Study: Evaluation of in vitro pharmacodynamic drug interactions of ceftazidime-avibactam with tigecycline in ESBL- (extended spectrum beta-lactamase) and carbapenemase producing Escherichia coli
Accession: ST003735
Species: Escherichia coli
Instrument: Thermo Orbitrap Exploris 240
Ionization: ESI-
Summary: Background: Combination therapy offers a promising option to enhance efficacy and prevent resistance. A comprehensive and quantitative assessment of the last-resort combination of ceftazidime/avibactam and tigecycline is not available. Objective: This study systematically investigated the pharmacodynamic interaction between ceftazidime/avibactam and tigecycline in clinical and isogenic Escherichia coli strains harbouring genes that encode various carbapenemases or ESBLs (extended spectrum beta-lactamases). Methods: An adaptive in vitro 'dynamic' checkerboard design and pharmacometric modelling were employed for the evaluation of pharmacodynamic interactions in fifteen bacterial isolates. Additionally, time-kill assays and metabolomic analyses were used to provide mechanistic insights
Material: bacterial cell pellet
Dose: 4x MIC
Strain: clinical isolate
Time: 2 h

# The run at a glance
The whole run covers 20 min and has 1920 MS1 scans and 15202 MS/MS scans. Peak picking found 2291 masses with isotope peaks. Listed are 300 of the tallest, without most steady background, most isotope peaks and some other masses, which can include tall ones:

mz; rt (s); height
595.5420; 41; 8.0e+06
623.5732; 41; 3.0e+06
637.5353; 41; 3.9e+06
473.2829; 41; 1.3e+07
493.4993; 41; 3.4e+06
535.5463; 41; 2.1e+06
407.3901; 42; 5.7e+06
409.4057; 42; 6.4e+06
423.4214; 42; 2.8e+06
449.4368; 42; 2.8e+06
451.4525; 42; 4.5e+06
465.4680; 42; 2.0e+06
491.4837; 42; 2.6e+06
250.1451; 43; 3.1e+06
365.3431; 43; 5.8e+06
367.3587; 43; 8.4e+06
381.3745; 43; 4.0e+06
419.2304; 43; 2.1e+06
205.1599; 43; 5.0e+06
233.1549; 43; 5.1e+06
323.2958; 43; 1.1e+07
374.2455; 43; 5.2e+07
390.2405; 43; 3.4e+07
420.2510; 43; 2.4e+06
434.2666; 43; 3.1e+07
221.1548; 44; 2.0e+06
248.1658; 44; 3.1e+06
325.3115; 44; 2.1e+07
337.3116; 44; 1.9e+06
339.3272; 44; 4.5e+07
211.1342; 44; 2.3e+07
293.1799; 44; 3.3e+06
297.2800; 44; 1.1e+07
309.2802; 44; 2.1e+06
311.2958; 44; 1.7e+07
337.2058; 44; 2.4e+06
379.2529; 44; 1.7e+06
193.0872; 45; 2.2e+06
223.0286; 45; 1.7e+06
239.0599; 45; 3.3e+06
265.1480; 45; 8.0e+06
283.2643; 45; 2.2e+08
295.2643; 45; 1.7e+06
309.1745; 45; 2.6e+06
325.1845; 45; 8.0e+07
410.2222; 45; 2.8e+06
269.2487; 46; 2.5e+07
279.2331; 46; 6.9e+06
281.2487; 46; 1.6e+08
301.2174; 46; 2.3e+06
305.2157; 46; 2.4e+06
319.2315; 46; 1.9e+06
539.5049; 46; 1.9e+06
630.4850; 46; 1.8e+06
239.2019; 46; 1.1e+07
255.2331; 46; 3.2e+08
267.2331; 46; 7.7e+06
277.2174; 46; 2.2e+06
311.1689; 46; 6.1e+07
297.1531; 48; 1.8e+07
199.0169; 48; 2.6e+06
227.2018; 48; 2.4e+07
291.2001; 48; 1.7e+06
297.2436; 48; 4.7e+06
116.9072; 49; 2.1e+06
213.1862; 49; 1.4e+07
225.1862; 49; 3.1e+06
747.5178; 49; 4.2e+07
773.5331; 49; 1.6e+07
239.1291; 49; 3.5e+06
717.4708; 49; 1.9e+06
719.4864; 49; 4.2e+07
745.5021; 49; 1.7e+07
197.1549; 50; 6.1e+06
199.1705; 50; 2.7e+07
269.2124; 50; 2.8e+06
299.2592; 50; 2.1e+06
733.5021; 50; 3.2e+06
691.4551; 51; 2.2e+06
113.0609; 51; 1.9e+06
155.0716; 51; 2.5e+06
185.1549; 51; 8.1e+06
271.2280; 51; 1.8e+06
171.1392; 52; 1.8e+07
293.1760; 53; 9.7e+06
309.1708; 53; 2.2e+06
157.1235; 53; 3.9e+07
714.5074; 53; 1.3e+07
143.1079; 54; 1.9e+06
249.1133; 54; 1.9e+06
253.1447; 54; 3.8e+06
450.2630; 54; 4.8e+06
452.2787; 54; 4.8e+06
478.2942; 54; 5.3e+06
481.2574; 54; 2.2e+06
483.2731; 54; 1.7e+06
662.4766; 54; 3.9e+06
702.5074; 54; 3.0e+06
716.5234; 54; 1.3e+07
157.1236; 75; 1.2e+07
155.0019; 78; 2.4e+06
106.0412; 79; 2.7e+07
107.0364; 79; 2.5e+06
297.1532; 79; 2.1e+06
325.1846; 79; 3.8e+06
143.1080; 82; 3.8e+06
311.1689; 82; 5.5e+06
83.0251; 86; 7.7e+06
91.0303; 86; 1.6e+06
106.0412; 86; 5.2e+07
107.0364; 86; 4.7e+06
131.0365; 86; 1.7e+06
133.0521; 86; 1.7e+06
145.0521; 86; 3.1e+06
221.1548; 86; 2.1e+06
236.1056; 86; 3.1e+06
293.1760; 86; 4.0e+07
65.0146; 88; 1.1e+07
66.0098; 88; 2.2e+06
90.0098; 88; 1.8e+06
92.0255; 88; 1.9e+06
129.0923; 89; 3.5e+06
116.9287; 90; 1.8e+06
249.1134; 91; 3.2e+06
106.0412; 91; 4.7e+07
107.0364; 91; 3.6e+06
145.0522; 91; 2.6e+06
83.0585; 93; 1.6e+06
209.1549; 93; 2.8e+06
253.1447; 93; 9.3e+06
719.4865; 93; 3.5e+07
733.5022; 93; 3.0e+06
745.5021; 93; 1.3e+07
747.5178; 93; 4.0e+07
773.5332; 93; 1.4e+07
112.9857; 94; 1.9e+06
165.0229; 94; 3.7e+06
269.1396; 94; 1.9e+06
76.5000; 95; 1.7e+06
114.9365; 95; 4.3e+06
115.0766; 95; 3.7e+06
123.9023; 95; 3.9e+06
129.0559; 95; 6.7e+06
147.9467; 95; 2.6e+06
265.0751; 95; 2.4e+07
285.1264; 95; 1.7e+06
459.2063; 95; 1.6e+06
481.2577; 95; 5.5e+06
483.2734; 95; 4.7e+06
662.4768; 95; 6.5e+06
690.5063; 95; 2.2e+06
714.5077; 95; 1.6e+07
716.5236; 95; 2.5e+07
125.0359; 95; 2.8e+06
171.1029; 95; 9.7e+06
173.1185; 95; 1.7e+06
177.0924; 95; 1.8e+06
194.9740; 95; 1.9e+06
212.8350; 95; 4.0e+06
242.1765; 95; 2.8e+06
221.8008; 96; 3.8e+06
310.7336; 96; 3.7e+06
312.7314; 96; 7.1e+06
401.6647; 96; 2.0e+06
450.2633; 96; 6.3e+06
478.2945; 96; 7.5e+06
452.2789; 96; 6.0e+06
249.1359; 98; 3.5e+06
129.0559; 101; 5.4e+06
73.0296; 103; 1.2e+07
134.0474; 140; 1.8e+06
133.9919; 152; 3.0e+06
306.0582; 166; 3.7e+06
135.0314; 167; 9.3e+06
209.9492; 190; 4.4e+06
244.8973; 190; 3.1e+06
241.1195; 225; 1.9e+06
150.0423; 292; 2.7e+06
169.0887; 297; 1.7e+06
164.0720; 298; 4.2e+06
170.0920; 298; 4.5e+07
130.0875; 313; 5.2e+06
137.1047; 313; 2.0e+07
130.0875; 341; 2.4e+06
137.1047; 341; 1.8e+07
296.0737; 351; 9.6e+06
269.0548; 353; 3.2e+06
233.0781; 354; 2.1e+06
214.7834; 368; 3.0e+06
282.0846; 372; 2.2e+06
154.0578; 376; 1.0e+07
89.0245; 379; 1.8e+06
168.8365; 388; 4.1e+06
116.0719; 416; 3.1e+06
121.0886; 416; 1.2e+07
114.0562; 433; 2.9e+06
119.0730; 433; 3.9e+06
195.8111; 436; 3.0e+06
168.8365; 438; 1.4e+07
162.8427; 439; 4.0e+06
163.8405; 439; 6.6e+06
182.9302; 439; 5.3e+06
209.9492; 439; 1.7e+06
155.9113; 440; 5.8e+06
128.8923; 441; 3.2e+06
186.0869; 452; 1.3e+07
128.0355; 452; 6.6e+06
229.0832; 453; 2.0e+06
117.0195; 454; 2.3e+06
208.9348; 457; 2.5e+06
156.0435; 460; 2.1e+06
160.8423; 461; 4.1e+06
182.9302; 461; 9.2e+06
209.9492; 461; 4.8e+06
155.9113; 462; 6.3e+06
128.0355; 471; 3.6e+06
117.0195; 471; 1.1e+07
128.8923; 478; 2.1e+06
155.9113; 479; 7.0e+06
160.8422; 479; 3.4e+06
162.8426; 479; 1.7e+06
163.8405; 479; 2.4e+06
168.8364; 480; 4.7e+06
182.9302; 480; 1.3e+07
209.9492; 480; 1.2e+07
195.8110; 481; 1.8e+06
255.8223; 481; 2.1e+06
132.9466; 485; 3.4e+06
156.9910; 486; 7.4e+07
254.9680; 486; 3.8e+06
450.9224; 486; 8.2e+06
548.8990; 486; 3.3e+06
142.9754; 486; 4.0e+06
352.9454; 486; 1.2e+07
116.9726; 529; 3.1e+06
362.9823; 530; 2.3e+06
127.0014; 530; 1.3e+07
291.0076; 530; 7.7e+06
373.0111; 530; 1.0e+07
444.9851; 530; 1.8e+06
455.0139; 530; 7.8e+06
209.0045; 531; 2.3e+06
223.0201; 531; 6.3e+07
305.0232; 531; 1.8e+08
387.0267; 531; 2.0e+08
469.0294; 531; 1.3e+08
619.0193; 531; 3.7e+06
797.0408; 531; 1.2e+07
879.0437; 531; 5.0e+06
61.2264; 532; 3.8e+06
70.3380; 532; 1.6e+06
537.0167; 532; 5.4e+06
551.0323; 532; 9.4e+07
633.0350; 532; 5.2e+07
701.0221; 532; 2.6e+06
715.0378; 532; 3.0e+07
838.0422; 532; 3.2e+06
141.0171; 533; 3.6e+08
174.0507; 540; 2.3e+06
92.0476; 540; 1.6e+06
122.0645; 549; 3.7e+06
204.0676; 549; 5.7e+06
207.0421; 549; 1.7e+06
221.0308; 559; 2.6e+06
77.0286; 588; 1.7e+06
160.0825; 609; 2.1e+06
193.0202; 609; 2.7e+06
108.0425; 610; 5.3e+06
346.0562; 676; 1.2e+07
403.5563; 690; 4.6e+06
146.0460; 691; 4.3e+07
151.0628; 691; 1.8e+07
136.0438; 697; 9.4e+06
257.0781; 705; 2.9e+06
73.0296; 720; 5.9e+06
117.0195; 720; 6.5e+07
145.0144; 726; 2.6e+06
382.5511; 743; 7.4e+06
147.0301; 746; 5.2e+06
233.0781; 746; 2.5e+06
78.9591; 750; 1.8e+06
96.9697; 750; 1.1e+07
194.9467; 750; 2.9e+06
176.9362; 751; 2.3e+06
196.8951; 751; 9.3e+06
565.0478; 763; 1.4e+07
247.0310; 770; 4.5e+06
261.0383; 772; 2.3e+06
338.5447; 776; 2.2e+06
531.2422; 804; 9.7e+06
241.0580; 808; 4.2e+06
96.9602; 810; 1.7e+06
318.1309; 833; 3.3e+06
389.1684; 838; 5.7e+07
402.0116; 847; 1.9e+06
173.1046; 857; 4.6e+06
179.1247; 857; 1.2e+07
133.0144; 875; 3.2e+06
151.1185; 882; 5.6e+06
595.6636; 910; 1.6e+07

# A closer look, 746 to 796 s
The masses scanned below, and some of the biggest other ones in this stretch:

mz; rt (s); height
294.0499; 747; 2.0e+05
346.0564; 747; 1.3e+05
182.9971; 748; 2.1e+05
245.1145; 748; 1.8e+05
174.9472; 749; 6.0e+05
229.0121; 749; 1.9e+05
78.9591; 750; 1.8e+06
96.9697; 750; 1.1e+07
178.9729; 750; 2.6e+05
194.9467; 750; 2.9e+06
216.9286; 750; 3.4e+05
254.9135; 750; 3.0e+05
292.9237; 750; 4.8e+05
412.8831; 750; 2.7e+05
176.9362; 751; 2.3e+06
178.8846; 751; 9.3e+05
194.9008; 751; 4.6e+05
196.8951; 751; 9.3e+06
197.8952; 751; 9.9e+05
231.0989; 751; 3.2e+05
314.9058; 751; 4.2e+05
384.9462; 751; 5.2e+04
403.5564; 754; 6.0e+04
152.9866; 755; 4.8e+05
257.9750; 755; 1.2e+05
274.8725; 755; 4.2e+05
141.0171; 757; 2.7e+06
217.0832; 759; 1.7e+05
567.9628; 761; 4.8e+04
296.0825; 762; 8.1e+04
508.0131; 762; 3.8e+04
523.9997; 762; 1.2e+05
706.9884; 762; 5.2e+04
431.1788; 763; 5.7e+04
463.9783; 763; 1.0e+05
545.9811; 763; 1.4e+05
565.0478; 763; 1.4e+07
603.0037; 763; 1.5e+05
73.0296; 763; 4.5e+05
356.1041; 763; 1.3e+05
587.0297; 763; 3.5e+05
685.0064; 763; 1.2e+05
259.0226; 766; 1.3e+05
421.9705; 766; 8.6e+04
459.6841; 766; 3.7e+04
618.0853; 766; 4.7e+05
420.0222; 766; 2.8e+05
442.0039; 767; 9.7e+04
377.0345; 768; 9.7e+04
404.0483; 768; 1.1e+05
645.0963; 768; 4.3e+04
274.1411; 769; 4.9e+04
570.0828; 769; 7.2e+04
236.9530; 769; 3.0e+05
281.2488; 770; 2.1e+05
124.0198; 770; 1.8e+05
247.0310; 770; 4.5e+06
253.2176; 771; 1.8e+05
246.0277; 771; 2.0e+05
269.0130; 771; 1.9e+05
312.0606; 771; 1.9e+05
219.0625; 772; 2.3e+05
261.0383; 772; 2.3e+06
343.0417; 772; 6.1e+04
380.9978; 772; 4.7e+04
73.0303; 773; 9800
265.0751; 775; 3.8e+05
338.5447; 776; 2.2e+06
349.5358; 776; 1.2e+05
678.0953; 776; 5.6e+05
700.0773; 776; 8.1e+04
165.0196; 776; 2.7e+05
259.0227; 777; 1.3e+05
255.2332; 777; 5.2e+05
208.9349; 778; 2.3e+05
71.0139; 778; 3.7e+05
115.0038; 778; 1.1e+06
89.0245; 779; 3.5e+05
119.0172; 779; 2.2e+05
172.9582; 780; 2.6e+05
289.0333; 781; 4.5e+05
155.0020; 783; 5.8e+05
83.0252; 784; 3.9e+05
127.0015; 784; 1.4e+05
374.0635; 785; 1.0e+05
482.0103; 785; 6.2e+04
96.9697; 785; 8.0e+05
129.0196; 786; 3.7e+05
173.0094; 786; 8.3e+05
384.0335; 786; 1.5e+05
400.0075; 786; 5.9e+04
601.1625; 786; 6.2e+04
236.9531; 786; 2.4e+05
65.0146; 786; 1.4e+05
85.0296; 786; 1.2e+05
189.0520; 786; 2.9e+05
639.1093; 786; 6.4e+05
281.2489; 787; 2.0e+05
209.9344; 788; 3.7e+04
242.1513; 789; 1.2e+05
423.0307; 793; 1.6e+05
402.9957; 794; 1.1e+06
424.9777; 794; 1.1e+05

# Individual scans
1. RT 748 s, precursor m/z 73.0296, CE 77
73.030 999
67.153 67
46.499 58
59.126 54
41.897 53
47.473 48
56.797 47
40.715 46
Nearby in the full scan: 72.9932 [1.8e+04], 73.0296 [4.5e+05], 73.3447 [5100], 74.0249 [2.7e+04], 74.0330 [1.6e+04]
The ion is C3H5O2-. A better scan would help confirm this.

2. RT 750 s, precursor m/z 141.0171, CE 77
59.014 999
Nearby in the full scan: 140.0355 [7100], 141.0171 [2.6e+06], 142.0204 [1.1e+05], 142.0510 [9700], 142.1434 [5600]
Best ion formula, uncertain: C4H6NaO4-. This ion alone may not settle the call. Confidence 0.72.
Peak formulas, by exact mass:
  59.014 C2H3O2- (loss of C2H3NaO2)

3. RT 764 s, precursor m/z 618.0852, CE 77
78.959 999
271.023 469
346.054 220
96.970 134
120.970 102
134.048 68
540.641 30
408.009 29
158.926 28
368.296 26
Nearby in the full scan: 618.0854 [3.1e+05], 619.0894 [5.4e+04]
The ion is C17H26N5O16P2-. Confidence 1.00.
Peak formulas, by exact mass:
  78.959 O3P-
  96.970 H2O4P-
  120.970 C2H2O4P-
  134.048 C5H4N5-
  271.023 C7H12O9P-

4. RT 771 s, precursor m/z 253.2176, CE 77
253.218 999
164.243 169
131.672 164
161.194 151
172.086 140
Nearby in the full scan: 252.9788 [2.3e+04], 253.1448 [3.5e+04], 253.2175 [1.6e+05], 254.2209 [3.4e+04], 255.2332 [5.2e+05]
Best ion formula, uncertain: C16H29O2-. A better scan would help confirm this.

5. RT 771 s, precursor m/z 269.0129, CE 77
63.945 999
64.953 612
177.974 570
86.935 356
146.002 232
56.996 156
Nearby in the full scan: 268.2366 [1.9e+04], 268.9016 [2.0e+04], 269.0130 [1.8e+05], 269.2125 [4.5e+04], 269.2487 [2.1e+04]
Reads as inorganic or metal-containing ion. Confidence 0.80.

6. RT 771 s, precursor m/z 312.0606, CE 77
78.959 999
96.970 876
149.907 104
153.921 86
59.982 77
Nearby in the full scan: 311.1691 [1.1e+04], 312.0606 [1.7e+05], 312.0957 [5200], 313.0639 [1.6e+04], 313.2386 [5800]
C8H15N3O8P-; most likely C8H16N3O8P as [M-H]-. No structure assigned. Confidence 0.74.
Ranked candidates for C8H16N3O8P [M-H]-:
  Phosphoribosylformylglycineamidine, NC(CNC=O)=NC1OC(COP(=O)(O)O)C(O)C1O: 36%
  phosphoribosylformylglycinamidine, N=C(N)CN(C=O)C1OC(COP(=O)(O)O)C(O)C1O: 4%
  N=C(N)CNC(=O)C1OC(CO)C(O)C1OP(=O)(O)O: 3%
  not listed: 57%
Peak formulas, by exact mass:
  78.959 O3P-
  96.970 H2O4P-

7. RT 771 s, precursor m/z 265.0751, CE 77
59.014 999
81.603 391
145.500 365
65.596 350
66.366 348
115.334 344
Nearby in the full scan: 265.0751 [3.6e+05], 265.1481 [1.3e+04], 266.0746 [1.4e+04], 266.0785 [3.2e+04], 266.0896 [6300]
The ion is C10H17O6S-. A better scan would help confirm this. Much of the strong signal is not assigned to this ion.

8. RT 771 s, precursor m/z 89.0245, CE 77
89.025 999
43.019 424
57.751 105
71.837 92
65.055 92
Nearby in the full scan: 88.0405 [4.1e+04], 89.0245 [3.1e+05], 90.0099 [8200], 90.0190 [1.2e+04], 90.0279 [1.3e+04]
The ion is C3H5O3-. A better scan would help confirm this. Confidence 0.98.
Peak formulas, by exact mass:
  43.019 C2H3O- (loss of CH2O2)
  89.025 C3H5O3- (precursor)

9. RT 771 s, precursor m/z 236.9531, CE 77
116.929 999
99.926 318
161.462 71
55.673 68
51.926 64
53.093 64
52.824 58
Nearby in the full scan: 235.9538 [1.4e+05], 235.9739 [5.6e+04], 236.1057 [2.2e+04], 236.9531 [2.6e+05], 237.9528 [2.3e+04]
Reads as inorganic or metal-containing ion. A better scan would help confirm this. Confidence 0.78.

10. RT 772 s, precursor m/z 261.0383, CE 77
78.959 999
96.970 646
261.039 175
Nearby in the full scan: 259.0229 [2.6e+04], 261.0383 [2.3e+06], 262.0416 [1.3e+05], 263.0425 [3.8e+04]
[M-H]- of C6H15O9P, probably Sorbitol-6-phosphate, O=P(O)(O)OCC(O)C(O)C(O)C(O)CO. Confidence 0.79.
Ranked candidates for C6H15O9P [M-H]-:
  Sorbitol-6-phosphate, O=P(O)(O)OCC(O)C(O)C(O)C(O)CO: 79%
  not listed: 21%
Peak formulas, by exact mass:
  78.959 O3P- metaphosphate
  96.970 H2O4P- dihydrogen phosphate
  261.039 C6H14O9P- (precursor)

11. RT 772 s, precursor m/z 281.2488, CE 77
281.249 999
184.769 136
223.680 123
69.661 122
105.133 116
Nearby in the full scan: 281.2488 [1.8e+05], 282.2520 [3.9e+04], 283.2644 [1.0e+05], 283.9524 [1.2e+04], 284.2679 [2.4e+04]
The ion is C18H33O2-. A better scan would help confirm this.

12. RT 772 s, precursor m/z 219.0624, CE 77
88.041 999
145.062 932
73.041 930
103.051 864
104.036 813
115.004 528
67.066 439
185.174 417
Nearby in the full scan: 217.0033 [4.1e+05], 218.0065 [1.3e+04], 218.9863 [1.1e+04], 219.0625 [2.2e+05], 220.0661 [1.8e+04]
[M-H]- of C7H12N2O6; probably H-ser-asp-oh, NC(CO)C(=O)NC(CC(=O)O)C(=O)O or a near isomer. Confidence 0.74. Likely class: Carboxylic acids and derivatives.
Peak formulas, by exact mass:
  73.041 C2H5N2O-
  88.041 C3H6NO2-
  103.051 C3H7N2O2-
  104.036 C3H6NO3-
  115.004 C4H3O4-
  145.062 C5H9N2O3- (loss of C2H2O3)

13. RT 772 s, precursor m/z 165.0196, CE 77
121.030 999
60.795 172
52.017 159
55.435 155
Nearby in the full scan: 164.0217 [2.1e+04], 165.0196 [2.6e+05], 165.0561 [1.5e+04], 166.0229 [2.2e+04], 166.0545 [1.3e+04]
C8H5O4-; most likely C8H6O4 as [M-H]-. No structure assigned. A better scan would help confirm this. Confidence 0.90.
Peak formulas, by exact mass:
  121.030 C7H5O2- (loss of CO2)

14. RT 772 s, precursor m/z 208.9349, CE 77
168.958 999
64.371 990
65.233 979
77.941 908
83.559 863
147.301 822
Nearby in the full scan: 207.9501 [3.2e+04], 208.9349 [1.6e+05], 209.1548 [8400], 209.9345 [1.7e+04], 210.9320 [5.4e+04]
Best ion formula, uncertain: C2H6ClO5S2-. This ion alone may not settle the call. Much of the strong signal is not assigned to this ion.

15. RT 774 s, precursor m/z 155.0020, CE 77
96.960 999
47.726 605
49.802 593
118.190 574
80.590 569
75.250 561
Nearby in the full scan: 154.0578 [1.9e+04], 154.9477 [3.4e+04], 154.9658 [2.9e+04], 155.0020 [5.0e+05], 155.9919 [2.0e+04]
The ion is C3H7O5S-. A better scan would help confirm this.

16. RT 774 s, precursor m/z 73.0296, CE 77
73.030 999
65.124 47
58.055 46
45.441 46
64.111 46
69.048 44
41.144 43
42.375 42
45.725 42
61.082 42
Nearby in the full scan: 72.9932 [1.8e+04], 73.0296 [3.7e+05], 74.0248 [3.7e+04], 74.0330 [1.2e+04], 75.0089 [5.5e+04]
The ion is C3H5O2-.

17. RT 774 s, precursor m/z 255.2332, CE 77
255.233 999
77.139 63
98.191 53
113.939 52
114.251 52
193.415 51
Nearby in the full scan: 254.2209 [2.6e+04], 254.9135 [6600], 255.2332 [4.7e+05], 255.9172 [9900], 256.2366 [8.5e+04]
The ion is C16H31O2-. A better scan would help confirm this.

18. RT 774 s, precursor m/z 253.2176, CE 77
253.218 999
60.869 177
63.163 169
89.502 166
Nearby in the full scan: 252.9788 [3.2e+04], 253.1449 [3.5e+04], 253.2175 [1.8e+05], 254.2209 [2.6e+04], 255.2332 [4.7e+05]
The ion is C16H29O2-. A better scan would help confirm this.

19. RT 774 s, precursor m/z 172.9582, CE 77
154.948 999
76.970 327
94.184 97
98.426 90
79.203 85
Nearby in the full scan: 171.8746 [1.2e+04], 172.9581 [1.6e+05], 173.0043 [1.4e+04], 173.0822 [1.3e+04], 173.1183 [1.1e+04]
The ion is C2H5O5S2-. A better scan would help confirm this. Confidence 0.93.
Peak formulas, by exact mass:
  76.970 CHO2S- (loss of CH4O3S)
  154.948 C2H3O4S2- (loss of H2O)

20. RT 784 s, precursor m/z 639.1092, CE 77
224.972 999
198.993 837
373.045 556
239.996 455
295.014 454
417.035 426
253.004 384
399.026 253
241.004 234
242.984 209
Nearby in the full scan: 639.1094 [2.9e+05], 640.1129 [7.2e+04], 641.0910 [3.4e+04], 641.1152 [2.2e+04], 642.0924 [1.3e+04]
Best ion formula, uncertain: C26H23N8O8S2-. A better scan would help confirm this. Confidence 0.70.
Peak formulas, by exact mass:
  241.004 C7H5N4O4S-
  253.004 C8H5N4O4S-

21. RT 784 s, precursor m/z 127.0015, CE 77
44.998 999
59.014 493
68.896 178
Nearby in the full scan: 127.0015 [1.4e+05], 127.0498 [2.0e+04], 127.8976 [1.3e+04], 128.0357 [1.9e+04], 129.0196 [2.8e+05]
Likely salt cluster ion: C3H4O4Na-. A better scan would help confirm this. Confidence 0.95.

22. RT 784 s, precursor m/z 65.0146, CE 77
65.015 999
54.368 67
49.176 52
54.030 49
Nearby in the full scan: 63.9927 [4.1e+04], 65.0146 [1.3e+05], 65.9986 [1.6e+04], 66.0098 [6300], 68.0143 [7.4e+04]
The ion is C3HN2-. A better scan would help confirm this.

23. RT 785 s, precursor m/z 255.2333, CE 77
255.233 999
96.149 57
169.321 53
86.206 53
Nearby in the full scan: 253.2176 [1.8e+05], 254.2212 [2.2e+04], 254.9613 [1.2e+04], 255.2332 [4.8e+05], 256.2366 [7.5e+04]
The ion is C16H31O2-. A better scan would help confirm this.

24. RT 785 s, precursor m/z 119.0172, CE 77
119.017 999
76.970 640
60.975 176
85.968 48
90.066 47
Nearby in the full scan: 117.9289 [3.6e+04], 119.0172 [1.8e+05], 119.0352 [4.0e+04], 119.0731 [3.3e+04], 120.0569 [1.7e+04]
Best ion formula, uncertain: C4H7O2S-. Confidence 0.54.
Peak formulas, by exact mass:
  60.975 CHOS- (loss of C3H6O)
  76.970 CHO2S- (loss of C3H6)
  119.017 C4H7O2S- (precursor)

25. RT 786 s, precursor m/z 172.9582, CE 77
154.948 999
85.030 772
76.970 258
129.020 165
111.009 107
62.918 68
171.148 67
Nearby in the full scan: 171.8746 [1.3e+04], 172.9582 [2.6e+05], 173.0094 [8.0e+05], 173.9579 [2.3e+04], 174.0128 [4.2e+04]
Reads as inorganic or metal-containing ion. Confidence 0.80. The spectrum may be mixed.

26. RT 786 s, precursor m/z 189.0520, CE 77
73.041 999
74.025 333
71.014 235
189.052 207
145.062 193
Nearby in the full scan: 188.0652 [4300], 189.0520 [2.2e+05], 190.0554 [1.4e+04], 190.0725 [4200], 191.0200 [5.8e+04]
[M-H]- of C6H10N2O5; a weak lead is Glycyl-dl-aspartic acid, NCC(=O)NC(CC(=O)O)C(=O)O or something close to it. Confidence 0.56. Likely class: Carboxylic acids and derivatives.
Peak formulas, by exact mass:
  71.014 C3H3O2-
  73.041 C2H5N2O-
  74.025 C2H4NO2-
  145.062 C5H9N2O3- (loss of CO2)
  189.052 C6H9N2O5- (precursor)

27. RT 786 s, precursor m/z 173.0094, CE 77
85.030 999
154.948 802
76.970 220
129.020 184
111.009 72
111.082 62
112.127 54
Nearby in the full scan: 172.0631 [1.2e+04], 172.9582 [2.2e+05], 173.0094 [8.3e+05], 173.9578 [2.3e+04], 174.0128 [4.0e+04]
The ion is C6H5O6-. Confidence 1.00. Likely class: Carboxylic acids and derivatives.
Peak formulas, by exact mass:
  85.030 C4H5O2- (loss of C2O4)
  111.009 C5H3O3- (loss of CH2O3)
  129.020 C5H5O4- (loss of CO2)

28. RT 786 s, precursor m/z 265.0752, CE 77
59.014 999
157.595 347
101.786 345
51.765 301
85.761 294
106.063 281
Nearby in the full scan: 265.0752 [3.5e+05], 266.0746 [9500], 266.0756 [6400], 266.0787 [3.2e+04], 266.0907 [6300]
Best ion formula, uncertain: C10H17O6S-. A better scan would help confirm this. Much of the strong signal is not assigned to this ion.

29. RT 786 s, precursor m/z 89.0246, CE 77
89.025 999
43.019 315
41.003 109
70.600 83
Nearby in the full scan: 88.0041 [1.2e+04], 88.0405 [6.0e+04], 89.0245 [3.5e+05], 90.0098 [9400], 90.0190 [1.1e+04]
The ion is C3H5O3-. Confidence 1.00.
Peak formulas, by exact mass:
  41.003 C2HO- (loss of CH4O2)
  43.019 C2H3O- (loss of CH2O2)
  89.025 C3H5O3- (precursor)

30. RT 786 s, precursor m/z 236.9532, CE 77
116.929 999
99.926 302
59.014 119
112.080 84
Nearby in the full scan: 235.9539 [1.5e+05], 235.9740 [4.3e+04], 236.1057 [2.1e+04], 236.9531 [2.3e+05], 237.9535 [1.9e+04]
Reads as inorganic or metal-containing ion. A better scan would help confirm this. Confidence 0.78.

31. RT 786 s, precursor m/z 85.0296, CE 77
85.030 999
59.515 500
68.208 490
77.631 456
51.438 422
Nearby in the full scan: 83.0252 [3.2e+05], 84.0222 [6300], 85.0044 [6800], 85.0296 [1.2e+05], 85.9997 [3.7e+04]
Best ion formula, uncertain: C4H5O2-. A better scan would help confirm this. Much of the strong signal is not assigned to this ion.

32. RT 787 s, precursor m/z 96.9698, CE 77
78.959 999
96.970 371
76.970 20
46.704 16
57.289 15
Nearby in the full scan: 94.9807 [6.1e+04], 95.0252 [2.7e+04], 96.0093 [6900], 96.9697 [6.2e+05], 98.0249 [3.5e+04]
The ion is CH2ClO3-. A better scan would help confirm this. Confidence 0.92.
Ranked candidates for CH3ClO3 [M-H]-:
  chloromethanetriol, OC(O)(O)Cl: 22%
  not listed: 78%
Peak formulas, by exact mass:
  78.959 CClO2- (loss of H2O)
  96.970 CH2ClO3- (precursor)

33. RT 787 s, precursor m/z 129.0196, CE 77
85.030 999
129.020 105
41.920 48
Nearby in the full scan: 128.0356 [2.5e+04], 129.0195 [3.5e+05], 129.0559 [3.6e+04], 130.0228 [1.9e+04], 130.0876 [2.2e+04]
Elutes with scan 27, whose fragments include this mass, so it may be a piece broken off in the ion source. From this scan alone: C5H5O4-; most likely C5H6O4 as [M-H]-. No structure assigned. A better scan would help confirm this. Confidence 0.92.
Ranked candidates for C5H6O4 [M-H]-:
  Monomethyl fumarate, COC(=O)C=CC(=O)O: 27%
  Citraconic acid, CC(=CC(=O)O)C(=O)O: 8%
  O=C1CCC(C(=O)O)O1: 3%
  2-(4-oxooxetan-2-yl)acetic acid, O=C(O)CC1CC(=O)O1: 3%
  not listed: 59%
Peak formulas, by exact mass:
  85.030 C4H5O2- (loss of CO2)
  129.020 C5H5O4- (precursor)

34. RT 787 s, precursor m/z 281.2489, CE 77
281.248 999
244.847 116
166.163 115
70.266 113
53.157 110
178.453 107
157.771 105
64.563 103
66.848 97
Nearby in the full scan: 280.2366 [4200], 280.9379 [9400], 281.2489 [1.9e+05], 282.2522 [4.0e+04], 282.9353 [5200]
The ion is C18H33O2-. A better scan would help confirm this.

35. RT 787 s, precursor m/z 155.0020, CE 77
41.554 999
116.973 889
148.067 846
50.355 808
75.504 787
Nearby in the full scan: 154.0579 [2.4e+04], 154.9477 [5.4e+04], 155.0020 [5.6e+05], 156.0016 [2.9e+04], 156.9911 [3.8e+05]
Best ion formula, uncertain: C3H7O5S-. A better scan would help confirm this. Much of the strong signal is not assigned to this ion.

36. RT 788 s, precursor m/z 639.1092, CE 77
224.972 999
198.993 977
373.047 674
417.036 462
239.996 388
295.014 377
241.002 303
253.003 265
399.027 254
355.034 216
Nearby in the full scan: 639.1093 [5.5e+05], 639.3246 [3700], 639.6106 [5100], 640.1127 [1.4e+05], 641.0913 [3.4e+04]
Best ion formula, uncertain: C26H23N8O8S2-. A better scan would help confirm this. Confidence 0.70.
Peak formulas, by exact mass:
  241.002 C6H9O8S-

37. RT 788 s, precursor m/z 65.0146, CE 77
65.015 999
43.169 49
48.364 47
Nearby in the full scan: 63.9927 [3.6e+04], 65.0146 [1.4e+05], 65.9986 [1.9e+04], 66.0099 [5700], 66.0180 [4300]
The ion is C3HN2-. A better scan would help confirm this.

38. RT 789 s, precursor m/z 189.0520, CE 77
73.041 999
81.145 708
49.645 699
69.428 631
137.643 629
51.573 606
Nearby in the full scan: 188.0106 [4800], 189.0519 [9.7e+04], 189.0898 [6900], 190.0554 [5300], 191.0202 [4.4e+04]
The ion is C6H9N2O5-. A better scan would help confirm this. Much of the strong signal is not assigned to this ion.

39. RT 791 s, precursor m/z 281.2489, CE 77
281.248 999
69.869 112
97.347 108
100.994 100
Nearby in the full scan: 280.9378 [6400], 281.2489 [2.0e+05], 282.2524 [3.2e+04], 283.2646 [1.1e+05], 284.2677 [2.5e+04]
Best ion formula, uncertain: C18H33O2-. A better scan would help confirm this.

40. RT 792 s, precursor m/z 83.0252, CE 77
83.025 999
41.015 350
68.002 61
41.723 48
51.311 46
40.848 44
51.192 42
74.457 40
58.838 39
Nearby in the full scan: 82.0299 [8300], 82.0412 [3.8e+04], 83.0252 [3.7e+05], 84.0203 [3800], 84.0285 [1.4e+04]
C3H3N2O-; most likely C3H4N2O as [M-H]-. No structure assigned. Confidence 0.98.
Ranked candidates for C3H4N2O [M-H]-:
  N-cyanoacetamide, CC(=O)NC#N: 43%
  not listed: 57%
Peak formulas, by exact mass:
  68.002 C2N2O-•
  83.025 C3H3N2O- (precursor)

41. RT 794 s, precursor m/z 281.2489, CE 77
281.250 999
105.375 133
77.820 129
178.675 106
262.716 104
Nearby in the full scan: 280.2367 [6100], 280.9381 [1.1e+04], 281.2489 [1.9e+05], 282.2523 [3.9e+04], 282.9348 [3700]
The ion is C18H33O2-. A better scan would help confirm this.

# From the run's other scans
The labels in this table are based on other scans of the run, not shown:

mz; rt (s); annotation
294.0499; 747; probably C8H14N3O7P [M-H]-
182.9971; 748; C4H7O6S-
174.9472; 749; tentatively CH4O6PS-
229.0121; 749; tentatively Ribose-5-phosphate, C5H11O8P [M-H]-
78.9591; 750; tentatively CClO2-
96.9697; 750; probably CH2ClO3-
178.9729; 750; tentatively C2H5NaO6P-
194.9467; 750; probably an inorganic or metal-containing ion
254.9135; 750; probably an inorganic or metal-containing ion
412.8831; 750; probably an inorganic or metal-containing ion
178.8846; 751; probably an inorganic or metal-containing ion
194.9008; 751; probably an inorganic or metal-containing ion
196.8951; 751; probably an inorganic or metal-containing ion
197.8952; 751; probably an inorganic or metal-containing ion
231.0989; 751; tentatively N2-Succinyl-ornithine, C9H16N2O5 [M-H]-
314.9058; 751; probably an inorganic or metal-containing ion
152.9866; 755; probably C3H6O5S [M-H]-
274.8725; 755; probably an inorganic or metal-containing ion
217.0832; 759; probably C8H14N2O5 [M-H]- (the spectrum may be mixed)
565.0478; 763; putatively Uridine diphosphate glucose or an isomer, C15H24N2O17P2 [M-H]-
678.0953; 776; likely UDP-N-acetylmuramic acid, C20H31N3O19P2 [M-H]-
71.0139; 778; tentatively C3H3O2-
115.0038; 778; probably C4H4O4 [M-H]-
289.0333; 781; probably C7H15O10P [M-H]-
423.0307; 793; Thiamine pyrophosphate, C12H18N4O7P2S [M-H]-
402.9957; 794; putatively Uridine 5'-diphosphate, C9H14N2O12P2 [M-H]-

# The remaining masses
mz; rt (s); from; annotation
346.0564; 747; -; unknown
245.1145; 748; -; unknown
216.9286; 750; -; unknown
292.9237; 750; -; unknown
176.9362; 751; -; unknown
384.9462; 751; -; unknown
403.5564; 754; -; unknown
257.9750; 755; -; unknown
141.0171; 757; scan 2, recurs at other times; tentatively C4H6NaO4- (perhaps background, or a peak's tail)
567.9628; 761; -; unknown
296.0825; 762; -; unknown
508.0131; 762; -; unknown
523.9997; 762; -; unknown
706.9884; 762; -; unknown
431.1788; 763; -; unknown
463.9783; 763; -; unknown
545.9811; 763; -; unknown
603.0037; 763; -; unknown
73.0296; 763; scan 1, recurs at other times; probably C3H5O2- (perhaps background, or a peak's tail)
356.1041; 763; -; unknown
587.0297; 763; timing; probably [M+Na-2H]- of the molecule that gives 565.0478 (putatively Uridine diphosphate glucose or an isomer)
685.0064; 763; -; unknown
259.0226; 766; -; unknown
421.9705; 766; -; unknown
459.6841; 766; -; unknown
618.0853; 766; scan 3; C17H26N5O16P2-
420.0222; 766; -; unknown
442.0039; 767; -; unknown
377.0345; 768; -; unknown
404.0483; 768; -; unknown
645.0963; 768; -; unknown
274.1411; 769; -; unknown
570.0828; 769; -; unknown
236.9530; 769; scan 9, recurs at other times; probably an inorganic or metal-containing ion (perhaps background, or a peak's tail)
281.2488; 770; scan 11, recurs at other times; probably C18H33O2- (perhaps background, or a peak's tail)
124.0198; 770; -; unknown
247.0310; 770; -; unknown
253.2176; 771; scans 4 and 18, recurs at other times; tentatively C16H29O2- (perhaps background, or a peak's tail)
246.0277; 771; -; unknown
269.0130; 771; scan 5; probably an inorganic or metal-containing ion
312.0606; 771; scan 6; probably C8H16N3O8P [M-H]-
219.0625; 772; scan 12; likely H-ser-asp-oh or an isomer, C7H12N2O6 [M-H]-
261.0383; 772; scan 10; likely Sorbitol-6-phosphate, C6H15O9P [M-H]-
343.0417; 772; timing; probably [M-H+CH3COONa]- of the molecule that gives 261.0383 (likely Sorbitol-6-phosphate)
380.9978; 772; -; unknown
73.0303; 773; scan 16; probably C3H5O2-
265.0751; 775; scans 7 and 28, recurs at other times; probably C10H17O6S- (the spectrum may be mixed) (perhaps background, or a peak's tail)
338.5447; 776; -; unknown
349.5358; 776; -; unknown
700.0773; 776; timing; probably [M+Na-2H]- of the molecule that gives 678.0953 (likely UDP-N-acetylmuramic acid)
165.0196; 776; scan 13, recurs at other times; probably C8H6O4 [M-H]- (perhaps background, or a peak's tail)
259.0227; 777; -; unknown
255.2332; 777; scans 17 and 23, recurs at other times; probably C16H31O2- (perhaps background, or a peak's tail)
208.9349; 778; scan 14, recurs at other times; tentatively C2H6ClO5S2- (the spectrum may be mixed) (perhaps background, or a peak's tail)
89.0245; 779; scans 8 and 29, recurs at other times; probably C3H5O3- (perhaps background, or a peak's tail)
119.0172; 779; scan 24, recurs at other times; tentatively C4H7O2S- (perhaps background, or a peak's tail)
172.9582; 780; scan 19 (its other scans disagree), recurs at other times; probably C2H5O5S2- (perhaps background, or a peak's tail)
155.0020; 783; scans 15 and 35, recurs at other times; probably C3H7O5S- (perhaps background, or a peak's tail)
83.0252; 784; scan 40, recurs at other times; probably C3H4N2O [M-H]- (perhaps background, or a peak's tail)
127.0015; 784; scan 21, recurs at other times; probably a salt cluster ion (perhaps background, or a peak's tail)
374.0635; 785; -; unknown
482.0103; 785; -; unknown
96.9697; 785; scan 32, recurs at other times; probably CH2ClO3- (perhaps background, or a peak's tail)
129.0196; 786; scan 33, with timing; C5H5O4-, probably an in-source fragment of the molecule that gives 173.0094 (C6H5O6-)
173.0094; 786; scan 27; C6H5O6-
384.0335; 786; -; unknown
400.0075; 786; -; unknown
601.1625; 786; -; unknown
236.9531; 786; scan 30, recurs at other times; probably an inorganic or metal-containing ion (perhaps background, or a peak's tail)
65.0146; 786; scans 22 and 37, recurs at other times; probably C3HN2- (perhaps background, or a peak's tail)
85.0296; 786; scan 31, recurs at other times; tentatively C4H5O2- (the spectrum may be mixed) (perhaps background, or a peak's tail)
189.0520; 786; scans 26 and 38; tentatively Glycyl-dl-aspartic acid or an isomer, C6H10N2O5 [M-H]-
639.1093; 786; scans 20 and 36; tentatively C26H23N8O8S2-
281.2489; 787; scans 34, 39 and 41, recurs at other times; probably C18H33O2- (perhaps background, or a peak's tail)
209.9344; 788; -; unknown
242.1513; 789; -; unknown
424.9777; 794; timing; probably [M+Na-2H]- of the molecule that gives 402.9957 (putatively Uridine 5'-diphosphate)

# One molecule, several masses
- At 763 s, 2 masses probably come from one molecule, putatively Uridine diphosphate glucose or an isomer (C15H24N2O17P2): 565.0478 [M-H]- and 587.0297 [M+Na-2H]-.
- At 772 s, 2 masses probably come from one molecule, likely Sorbitol-6-phosphate (C6H15O9P): 261.0383 [M-H]- and 343.0417 [M-H+CH3COONa]-.
- At 776 s, 2 masses probably come from one molecule, likely UDP-N-acetylmuramic acid (C20H31N3O19P2): 678.0953 [M-H]- and 700.0773 [M+Na-2H]-.
- At 794 s, 2 masses probably come from one molecule, putatively Uridine 5'-diphosphate (C9H14N2O12P2): 402.9957 [M-H]- and 424.9777 [M+Na-2H]-.